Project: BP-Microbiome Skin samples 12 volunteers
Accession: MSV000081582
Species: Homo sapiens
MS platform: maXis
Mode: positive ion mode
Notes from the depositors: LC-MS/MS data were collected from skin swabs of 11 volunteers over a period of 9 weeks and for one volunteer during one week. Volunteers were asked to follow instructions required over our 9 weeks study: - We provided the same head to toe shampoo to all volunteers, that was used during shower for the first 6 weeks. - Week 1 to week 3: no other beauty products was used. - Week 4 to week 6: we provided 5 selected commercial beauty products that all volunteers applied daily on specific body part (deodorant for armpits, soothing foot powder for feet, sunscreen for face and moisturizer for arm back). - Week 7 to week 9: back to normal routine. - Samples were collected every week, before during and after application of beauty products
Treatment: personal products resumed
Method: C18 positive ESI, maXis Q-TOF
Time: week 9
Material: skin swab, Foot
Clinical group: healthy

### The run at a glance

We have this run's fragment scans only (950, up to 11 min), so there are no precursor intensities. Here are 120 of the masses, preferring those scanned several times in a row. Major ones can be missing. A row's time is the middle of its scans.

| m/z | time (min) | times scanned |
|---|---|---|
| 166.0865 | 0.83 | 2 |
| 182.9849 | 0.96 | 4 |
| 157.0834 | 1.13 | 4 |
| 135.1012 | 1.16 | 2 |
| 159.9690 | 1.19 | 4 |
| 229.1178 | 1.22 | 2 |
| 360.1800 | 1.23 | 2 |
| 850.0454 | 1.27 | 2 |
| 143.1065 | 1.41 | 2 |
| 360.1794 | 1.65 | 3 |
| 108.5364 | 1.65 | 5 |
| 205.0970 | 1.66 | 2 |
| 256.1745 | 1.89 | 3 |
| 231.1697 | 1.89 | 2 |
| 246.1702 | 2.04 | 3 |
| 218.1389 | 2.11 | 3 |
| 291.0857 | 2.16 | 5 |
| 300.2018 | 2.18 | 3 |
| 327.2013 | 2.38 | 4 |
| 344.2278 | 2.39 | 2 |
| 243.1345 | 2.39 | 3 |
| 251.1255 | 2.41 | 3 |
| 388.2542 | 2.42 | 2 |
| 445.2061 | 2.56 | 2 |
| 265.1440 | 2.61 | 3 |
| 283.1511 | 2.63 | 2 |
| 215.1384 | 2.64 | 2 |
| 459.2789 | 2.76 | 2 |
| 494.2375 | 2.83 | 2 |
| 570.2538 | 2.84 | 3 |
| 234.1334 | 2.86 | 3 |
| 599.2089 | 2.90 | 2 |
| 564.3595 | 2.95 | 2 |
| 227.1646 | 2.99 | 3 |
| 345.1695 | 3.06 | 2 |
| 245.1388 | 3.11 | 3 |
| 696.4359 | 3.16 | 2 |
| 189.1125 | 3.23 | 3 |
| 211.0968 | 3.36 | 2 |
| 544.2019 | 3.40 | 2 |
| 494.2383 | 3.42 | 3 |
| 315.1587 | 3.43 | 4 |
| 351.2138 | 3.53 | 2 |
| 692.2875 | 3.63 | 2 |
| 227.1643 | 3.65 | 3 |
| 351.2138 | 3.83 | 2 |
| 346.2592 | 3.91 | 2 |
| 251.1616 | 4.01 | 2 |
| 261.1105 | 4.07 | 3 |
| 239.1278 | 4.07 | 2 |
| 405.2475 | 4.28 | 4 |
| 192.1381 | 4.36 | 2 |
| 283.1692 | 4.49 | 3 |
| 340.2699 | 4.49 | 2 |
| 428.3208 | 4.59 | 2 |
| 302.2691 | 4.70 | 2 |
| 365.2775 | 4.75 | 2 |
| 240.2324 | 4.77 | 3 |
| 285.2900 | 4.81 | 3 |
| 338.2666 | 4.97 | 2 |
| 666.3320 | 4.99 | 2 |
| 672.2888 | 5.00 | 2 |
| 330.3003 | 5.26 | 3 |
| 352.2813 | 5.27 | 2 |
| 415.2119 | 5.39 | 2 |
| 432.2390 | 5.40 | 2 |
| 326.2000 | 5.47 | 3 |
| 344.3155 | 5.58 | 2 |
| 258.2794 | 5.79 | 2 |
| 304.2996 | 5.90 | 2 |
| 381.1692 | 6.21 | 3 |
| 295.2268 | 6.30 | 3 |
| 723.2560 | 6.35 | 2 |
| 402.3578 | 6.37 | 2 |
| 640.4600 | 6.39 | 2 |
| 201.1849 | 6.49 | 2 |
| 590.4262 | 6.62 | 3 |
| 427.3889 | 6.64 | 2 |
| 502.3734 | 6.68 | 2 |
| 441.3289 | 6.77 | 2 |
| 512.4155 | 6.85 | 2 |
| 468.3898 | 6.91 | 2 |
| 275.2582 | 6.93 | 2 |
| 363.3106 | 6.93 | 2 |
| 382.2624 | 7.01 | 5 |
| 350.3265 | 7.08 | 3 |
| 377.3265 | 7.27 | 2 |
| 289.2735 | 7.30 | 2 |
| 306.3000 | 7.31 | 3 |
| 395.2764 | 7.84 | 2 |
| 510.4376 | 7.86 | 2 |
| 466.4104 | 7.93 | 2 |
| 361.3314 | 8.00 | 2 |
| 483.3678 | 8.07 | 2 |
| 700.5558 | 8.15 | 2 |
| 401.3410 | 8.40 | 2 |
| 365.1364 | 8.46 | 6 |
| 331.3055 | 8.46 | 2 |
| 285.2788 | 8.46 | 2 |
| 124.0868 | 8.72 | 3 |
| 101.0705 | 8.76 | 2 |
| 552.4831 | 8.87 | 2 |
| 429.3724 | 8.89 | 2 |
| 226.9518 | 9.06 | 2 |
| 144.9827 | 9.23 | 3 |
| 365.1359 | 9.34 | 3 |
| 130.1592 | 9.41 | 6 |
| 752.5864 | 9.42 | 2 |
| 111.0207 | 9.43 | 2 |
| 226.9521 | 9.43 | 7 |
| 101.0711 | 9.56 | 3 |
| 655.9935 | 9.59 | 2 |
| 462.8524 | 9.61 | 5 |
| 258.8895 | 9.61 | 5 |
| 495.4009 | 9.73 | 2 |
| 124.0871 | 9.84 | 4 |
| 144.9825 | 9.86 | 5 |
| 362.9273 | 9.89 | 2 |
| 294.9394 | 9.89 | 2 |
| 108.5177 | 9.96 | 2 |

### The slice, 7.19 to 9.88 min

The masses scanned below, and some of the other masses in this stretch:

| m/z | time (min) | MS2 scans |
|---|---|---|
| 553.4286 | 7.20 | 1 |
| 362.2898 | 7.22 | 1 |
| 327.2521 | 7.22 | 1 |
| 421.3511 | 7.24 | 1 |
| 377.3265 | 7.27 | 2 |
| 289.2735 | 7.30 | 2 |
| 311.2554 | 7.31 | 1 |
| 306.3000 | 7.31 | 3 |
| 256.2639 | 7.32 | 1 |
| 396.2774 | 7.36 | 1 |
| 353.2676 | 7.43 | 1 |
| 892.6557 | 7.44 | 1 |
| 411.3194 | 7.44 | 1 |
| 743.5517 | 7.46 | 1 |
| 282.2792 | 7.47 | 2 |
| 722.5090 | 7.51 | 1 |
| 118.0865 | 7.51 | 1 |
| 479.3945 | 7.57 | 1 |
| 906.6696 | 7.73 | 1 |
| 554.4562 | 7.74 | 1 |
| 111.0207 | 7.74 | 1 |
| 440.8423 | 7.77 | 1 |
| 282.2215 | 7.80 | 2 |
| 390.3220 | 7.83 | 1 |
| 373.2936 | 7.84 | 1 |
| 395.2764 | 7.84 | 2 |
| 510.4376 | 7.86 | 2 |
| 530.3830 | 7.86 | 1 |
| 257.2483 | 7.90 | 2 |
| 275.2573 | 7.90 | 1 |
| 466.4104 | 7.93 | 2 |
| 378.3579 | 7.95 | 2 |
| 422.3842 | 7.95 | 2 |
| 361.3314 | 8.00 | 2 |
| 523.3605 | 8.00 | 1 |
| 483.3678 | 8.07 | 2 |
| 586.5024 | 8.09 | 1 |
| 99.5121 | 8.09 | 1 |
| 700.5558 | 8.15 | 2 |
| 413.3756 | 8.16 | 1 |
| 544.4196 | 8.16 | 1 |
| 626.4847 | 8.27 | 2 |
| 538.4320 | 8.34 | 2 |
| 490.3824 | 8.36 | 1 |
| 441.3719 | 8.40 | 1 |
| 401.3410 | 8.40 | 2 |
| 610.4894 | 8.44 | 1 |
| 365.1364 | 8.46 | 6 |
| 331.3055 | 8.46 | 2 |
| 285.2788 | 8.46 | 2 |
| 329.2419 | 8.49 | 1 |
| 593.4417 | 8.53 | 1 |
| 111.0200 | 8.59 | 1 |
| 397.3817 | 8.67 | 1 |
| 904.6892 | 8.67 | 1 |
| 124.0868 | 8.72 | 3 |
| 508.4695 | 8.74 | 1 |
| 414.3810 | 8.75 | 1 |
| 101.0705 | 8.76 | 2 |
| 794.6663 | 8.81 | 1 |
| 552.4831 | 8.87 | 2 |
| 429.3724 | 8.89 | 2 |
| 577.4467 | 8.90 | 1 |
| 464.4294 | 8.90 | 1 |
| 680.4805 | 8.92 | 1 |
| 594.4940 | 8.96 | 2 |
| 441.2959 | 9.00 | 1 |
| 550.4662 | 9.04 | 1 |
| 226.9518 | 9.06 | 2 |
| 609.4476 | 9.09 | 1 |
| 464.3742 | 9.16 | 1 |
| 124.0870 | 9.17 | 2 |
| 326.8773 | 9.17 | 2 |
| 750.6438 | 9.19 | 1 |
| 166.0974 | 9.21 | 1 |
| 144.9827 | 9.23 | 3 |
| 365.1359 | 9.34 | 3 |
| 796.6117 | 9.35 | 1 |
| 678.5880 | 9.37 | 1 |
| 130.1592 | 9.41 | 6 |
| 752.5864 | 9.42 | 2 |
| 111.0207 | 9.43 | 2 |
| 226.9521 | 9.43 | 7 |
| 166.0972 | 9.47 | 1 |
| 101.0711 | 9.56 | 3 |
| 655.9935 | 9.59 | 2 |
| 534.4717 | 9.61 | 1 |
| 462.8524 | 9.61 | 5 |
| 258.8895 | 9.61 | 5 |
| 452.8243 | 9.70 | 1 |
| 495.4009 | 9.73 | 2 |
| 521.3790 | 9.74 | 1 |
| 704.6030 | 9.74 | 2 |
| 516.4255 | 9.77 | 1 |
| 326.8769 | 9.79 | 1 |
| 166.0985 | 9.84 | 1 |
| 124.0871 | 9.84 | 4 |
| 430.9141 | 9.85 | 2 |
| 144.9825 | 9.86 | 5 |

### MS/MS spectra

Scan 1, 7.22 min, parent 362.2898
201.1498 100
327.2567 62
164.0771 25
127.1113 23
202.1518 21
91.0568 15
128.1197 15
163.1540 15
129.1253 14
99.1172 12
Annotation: Tentative composition C19H40NO5+.

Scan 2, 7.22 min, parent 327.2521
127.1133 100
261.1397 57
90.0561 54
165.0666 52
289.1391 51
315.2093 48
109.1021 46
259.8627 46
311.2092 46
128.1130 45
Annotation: By mass alone: 109.1021 C8H13+, 90.0561 C3H8NO2+.

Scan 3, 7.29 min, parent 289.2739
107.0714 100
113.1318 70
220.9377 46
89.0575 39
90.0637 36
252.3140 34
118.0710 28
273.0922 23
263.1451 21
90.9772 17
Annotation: Composition C17H37O3+; not identified further. A better scan would help confirm this. Much of the strong signal is not assigned to this ion.

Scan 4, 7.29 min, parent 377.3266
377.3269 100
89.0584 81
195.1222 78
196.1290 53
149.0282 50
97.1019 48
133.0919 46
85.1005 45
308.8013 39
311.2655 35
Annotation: Tentative composition C21H45O5+. A better scan would help confirm this.

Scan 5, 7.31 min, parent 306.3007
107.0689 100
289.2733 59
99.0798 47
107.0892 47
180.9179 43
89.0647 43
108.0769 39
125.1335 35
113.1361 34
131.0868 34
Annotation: Tentative composition C17H40NO3+. This ion alone may not settle the call. Much of the strong signal is not assigned to this ion.

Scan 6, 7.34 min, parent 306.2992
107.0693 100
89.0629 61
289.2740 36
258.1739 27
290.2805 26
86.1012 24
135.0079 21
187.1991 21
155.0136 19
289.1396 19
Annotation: Tentative composition C17H40NO3+. This ion alone may not settle the call.

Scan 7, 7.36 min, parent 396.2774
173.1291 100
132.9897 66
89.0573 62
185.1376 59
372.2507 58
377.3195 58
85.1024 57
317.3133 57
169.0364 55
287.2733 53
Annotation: By mass alone: 85.1024 C6H13+.

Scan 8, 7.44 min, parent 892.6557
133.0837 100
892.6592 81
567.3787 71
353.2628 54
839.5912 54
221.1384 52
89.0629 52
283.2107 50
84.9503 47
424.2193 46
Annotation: Tentative composition C44H94NO16+. The call may need more than this one scan. Much of the strong signal is not assigned to this ion.

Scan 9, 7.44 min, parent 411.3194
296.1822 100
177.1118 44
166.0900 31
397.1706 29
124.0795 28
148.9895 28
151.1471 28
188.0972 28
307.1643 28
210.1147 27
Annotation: Unassigned.

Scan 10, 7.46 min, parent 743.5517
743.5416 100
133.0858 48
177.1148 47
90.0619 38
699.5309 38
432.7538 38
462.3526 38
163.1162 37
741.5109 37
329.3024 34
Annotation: Tentative composition C38H79O13+. This ion alone may not settle the call. Much of the strong signal is not assigned to this ion.

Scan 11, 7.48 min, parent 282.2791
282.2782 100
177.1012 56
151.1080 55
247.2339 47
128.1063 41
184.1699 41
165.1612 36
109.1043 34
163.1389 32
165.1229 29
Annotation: Composition C18H36NO+; not identified further. A better scan would help confirm this. Much of the strong signal is not assigned to this ion.

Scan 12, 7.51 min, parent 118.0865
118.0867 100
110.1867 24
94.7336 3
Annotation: Tentative composition C5H12NO2+. A better scan would help confirm this.

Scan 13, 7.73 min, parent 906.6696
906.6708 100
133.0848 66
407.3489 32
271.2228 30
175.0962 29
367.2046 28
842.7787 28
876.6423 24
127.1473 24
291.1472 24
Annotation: By mass alone: 127.1473 C9H19+.

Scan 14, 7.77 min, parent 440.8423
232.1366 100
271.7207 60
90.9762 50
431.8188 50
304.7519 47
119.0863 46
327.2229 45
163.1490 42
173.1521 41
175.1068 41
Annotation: By mass alone: 163.1490 C12H19+, 119.0863 C9H11+.

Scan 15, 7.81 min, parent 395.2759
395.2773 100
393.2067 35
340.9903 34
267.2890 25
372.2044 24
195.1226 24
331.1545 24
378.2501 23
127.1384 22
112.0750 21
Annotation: Tentative composition C21H40NaO5+. This ion alone may not settle the call. Much of the strong signal is not assigned to this ion.

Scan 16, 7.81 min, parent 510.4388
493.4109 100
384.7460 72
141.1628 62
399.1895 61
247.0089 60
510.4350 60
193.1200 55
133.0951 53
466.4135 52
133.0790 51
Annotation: Composition C27H60NO7+; not identified further. A better scan would help confirm this. Much of the strong signal is not assigned to this ion.

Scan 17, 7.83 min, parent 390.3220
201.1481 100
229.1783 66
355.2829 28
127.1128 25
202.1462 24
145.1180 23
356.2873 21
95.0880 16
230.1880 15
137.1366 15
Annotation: Tentative composition C21H44NO5+.
Fragment ions: 355.2829: C21H39O4+; 229.1783: C13H25O3+; 201.1481: C11H21O3+; 127.1128: C8H15O+

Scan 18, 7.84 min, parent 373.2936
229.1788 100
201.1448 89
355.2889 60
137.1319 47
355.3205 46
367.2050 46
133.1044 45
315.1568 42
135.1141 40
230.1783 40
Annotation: Tentative composition C21H41O5+. This ion alone may not settle the call. Much of the strong signal is not assigned to this ion.

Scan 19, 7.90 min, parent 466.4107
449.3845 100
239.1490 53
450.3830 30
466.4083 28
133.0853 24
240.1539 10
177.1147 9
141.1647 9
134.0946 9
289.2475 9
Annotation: C25H56NO6+; most likely C25H52O6 as [M+NH4]+. No structure assigned. A better scan would help confirm this.
Fragment ions: 466.4083: precursor; 449.3845: C25H53O6+; 239.1490: C10H23O6+; 141.1647: C10H21+
Candidates for C25H52O6 [M+NH4]+, with the chance of each: CCCCCCCCCCCCCCCOCCOCCOCCOCCOCCO 35%; CC(C)CCCC(C)CCCC(C)CCOCCOCCOCCOCCOCCO 3%; none of these 62%

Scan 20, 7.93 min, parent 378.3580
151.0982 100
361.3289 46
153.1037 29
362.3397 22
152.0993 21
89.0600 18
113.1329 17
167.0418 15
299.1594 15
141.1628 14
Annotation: Tentative composition C21H48NO4+.

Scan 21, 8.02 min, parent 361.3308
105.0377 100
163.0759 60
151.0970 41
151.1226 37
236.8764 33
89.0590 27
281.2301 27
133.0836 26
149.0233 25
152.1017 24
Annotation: Tentative composition C21H45O4+. A better scan would help confirm this. Much of the strong signal is not assigned to this ion.

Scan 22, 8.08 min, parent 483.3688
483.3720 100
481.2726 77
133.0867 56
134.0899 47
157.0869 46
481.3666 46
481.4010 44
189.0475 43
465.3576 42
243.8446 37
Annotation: Tentative composition C28H51O6+. May be an in-source fragment. Much of the strong signal is not assigned to this ion.

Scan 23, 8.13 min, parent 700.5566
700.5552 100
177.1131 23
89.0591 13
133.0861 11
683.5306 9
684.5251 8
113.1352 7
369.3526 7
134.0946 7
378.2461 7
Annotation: Tentative composition C36H78NO11+.
Fragment ions: 700.5552: precursor; 684.5251: C35H74NO11+; 683.5306: C36H75O11+; 378.2461: C18H36NO7+; 369.3526: C27H45+; 177.1131: C8H17O4+; 133.0861: C6H13O3+; 89.0591: C4H9O2+

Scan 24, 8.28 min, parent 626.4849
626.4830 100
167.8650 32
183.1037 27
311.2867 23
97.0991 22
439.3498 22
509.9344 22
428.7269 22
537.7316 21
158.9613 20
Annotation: Tentative composition C32H68NO10+. The call may need more than this one scan. Much of the strong signal is not assigned to this ion.

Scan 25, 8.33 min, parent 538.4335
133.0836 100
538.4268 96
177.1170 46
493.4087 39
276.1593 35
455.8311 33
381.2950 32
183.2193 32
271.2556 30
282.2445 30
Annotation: Neutral losses: CH3NO to 493.4087.

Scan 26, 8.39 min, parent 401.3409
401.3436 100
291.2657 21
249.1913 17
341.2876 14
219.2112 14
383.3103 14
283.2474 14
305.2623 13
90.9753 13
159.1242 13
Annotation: Tentative composition C27H45O2+.

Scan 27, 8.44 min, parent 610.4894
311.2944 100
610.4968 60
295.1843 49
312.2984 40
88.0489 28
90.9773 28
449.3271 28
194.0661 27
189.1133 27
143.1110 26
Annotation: Unknown.

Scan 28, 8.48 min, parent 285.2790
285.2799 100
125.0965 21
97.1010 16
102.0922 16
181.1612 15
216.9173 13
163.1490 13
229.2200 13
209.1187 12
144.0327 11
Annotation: Tentative composition C18H37O2+.

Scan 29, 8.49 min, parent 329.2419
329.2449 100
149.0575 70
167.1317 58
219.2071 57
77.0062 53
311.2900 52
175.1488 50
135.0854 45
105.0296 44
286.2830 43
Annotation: Tentative composition C17H33N2O4+. The call may need more than this one scan. Much of the strong signal is not assigned to this ion.

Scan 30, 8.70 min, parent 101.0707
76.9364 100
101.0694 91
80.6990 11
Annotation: Tentative composition C4H9N2O+. A better scan would help confirm this.

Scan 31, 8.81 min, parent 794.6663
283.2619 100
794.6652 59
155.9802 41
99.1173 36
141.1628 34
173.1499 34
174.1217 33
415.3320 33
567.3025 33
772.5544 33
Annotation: By mass alone: 141.1628 C10H21+, 99.1173 C7H15+.

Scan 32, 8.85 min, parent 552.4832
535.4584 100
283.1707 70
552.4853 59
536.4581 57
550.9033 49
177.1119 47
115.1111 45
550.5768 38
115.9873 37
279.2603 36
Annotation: Tentative composition C30H66NO7+. A better scan would help confirm this. Much of the strong signal is not assigned to this ion.

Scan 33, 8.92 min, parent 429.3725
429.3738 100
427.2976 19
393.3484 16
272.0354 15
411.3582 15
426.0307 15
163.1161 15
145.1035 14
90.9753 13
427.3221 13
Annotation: Tentative composition C29H49O2+. Much of the strong signal is not assigned to this ion.

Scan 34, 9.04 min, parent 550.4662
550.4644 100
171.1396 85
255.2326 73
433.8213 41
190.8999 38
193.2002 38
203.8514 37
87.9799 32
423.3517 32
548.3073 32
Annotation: Not annotated.

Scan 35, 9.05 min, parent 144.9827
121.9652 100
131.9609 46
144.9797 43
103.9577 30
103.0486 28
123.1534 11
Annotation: Tentative composition C5H2N2NaS+. A better scan would help confirm this. Much of the strong signal is not assigned to this ion.

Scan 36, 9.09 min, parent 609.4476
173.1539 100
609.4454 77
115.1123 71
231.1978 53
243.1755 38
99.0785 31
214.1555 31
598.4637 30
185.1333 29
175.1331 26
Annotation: Unknown.

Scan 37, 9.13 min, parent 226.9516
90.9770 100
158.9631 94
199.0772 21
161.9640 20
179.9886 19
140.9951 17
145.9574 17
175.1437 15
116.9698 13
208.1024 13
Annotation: Reads as salt cluster ion.

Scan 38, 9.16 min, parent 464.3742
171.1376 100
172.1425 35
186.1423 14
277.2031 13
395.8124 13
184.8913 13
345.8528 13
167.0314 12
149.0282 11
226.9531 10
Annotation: Tentative composition C28H50NO4+. Much of the strong signal is not assigned to this ion.

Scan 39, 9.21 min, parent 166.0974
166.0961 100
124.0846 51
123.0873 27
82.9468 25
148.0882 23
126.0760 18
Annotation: Tentative composition C8H12N3O+. A better scan would help confirm this.

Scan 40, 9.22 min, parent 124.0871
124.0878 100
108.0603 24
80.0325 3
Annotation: Composition C6H10N3+; not identified further. A better scan would help confirm this.

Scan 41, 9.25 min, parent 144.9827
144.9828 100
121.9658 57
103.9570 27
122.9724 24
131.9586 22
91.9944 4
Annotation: Tentative composition C5H2N2NaS+. A better scan would help confirm this. Much of the strong signal is not assigned to this ion.

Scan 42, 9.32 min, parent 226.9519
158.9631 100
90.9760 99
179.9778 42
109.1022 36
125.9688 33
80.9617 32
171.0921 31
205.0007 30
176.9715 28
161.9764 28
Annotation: Reads as salt cluster ion. A better scan would help confirm this.

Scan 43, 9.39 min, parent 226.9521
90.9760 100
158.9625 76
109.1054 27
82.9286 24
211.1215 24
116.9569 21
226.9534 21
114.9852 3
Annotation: Reads as salt cluster ion. A better scan would help confirm this.

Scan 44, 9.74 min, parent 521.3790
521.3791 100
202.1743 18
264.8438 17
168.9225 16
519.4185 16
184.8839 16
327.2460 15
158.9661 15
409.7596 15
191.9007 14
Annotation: Tentative composition C29H54NaO6+. This ion alone may not settle the call. Much of the strong signal is not assigned to this ion.

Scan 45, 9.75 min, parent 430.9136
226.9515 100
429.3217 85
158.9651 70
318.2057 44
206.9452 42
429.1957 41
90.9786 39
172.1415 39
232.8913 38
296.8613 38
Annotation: Reads as salt cluster ion. A better scan would help confirm this.

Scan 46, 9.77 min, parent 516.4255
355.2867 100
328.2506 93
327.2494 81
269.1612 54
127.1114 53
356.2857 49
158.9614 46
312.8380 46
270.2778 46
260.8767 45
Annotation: Tentative composition C29H58NO6+. Much of the strong signal is not assigned to this ion.

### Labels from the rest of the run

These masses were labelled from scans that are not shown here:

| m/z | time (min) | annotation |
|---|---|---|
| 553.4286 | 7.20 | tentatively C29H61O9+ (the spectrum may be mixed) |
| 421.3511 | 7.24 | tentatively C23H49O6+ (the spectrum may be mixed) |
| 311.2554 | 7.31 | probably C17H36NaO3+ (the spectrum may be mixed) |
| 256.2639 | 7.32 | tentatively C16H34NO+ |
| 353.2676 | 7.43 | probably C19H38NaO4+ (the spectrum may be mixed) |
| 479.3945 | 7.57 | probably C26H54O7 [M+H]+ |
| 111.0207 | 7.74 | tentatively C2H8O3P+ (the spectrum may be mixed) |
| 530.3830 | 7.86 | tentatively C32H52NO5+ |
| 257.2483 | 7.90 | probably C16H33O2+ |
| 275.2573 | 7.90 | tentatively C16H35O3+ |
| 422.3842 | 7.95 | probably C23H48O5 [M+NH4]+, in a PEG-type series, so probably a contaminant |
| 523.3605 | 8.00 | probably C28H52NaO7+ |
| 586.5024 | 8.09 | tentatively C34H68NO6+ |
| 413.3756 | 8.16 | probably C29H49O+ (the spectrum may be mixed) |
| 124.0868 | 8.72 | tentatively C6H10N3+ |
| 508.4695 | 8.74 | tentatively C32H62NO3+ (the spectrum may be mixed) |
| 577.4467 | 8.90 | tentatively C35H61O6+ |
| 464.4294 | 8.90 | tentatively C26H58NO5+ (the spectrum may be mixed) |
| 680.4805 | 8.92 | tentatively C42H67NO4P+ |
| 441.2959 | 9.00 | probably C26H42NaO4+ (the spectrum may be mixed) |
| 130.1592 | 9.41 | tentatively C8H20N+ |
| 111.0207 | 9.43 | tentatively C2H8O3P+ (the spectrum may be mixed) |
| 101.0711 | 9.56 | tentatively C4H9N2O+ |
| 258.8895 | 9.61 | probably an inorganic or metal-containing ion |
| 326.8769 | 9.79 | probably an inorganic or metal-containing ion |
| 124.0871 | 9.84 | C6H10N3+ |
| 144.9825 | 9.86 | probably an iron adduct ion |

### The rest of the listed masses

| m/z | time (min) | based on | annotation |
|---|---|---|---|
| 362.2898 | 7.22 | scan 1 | tentatively C19H40NO5+ |
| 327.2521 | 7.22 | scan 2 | no label |
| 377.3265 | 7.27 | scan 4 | tentatively C21H45O5+ |
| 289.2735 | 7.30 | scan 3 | probably C17H37O3+ (the spectrum may be mixed) |
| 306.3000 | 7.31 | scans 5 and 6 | tentatively C17H40NO3+ (the spectrum may be mixed) |
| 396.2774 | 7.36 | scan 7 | no label |
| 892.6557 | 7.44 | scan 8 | tentatively C44H94NO16+ (the spectrum may be mixed) |
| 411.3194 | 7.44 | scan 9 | no label |
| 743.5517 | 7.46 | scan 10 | tentatively C38H79O13+ (the spectrum may be mixed) |
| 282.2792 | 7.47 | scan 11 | probably C18H36NO+ (the spectrum may be mixed) |
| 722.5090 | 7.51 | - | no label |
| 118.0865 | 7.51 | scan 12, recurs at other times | tentatively C5H12NO2+ (perhaps background, or a peak's tail) |
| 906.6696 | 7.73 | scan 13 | no label |
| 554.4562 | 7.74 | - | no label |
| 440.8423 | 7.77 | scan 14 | no label |
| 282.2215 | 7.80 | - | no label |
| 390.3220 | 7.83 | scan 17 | tentatively C21H44NO5+ |
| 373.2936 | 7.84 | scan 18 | tentatively C21H41O5+ (the spectrum may be mixed) |
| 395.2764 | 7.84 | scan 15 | tentatively C21H40NaO5+ (the spectrum may be mixed) |
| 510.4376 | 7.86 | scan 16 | probably C27H60NO7+ (the spectrum may be mixed), in a PEG-type series, so probably a contaminant |
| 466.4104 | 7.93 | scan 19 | probably C25H52O6 [M+NH4]+, in a PEG-type series, so probably a contaminant |
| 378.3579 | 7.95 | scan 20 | tentatively C21H48NO4+, in a PEG-type series, so probably a contaminant |
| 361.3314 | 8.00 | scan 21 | tentatively C21H45O4+ (the spectrum may be mixed) |
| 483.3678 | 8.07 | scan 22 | tentatively C28H51O6+ (the spectrum may be mixed) |
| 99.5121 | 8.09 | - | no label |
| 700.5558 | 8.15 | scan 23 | tentatively C36H78NO11+ |
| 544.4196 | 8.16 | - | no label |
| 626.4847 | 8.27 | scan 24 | tentatively C32H68NO10+ (the spectrum may be mixed) |
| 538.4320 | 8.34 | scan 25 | no label |
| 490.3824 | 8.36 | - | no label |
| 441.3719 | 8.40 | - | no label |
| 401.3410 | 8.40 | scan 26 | tentatively C27H45O2+ |
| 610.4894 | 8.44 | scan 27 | no label |
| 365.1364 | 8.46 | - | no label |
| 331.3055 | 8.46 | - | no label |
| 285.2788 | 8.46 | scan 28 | tentatively C18H37O2+ |
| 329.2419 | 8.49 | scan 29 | tentatively C17H33N2O4+ (the spectrum may be mixed) |
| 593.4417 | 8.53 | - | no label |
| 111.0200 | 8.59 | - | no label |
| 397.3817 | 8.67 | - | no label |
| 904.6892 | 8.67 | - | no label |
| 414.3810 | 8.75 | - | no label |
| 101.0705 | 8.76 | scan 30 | tentatively C4H9N2O+ |
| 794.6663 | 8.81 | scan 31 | no label |
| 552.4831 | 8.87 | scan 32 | tentatively C30H66NO7+ (the spectrum may be mixed) |
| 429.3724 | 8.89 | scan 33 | tentatively C29H49O2+ (the spectrum may be mixed) |
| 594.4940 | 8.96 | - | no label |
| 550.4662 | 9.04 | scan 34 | no label |
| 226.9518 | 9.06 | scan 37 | probably a salt cluster ion |
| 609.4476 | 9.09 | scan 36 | no label |
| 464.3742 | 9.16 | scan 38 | tentatively C28H50NO4+ (the spectrum may be mixed) |
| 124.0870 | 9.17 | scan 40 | probably C6H10N3+ |
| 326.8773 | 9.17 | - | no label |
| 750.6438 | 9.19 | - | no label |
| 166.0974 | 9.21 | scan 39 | tentatively C8H12N3O+ |
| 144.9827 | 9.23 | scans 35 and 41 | tentatively C5H2N2NaS+ (the spectrum may be mixed) |
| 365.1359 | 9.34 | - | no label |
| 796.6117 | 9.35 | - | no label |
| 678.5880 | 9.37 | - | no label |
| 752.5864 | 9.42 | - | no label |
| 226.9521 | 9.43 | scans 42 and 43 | probably a salt cluster ion |
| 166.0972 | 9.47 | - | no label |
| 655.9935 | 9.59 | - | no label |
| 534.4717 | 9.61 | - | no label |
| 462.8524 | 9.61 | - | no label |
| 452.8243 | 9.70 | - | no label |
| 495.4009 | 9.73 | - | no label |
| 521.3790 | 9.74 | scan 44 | tentatively C29H54NaO6+ (the spectrum may be mixed) |
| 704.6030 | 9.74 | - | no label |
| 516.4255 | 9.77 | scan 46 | tentatively C29H58NO6+ (the spectrum may be mixed) |
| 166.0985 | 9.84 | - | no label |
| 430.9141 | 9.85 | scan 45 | probably a salt cluster ion |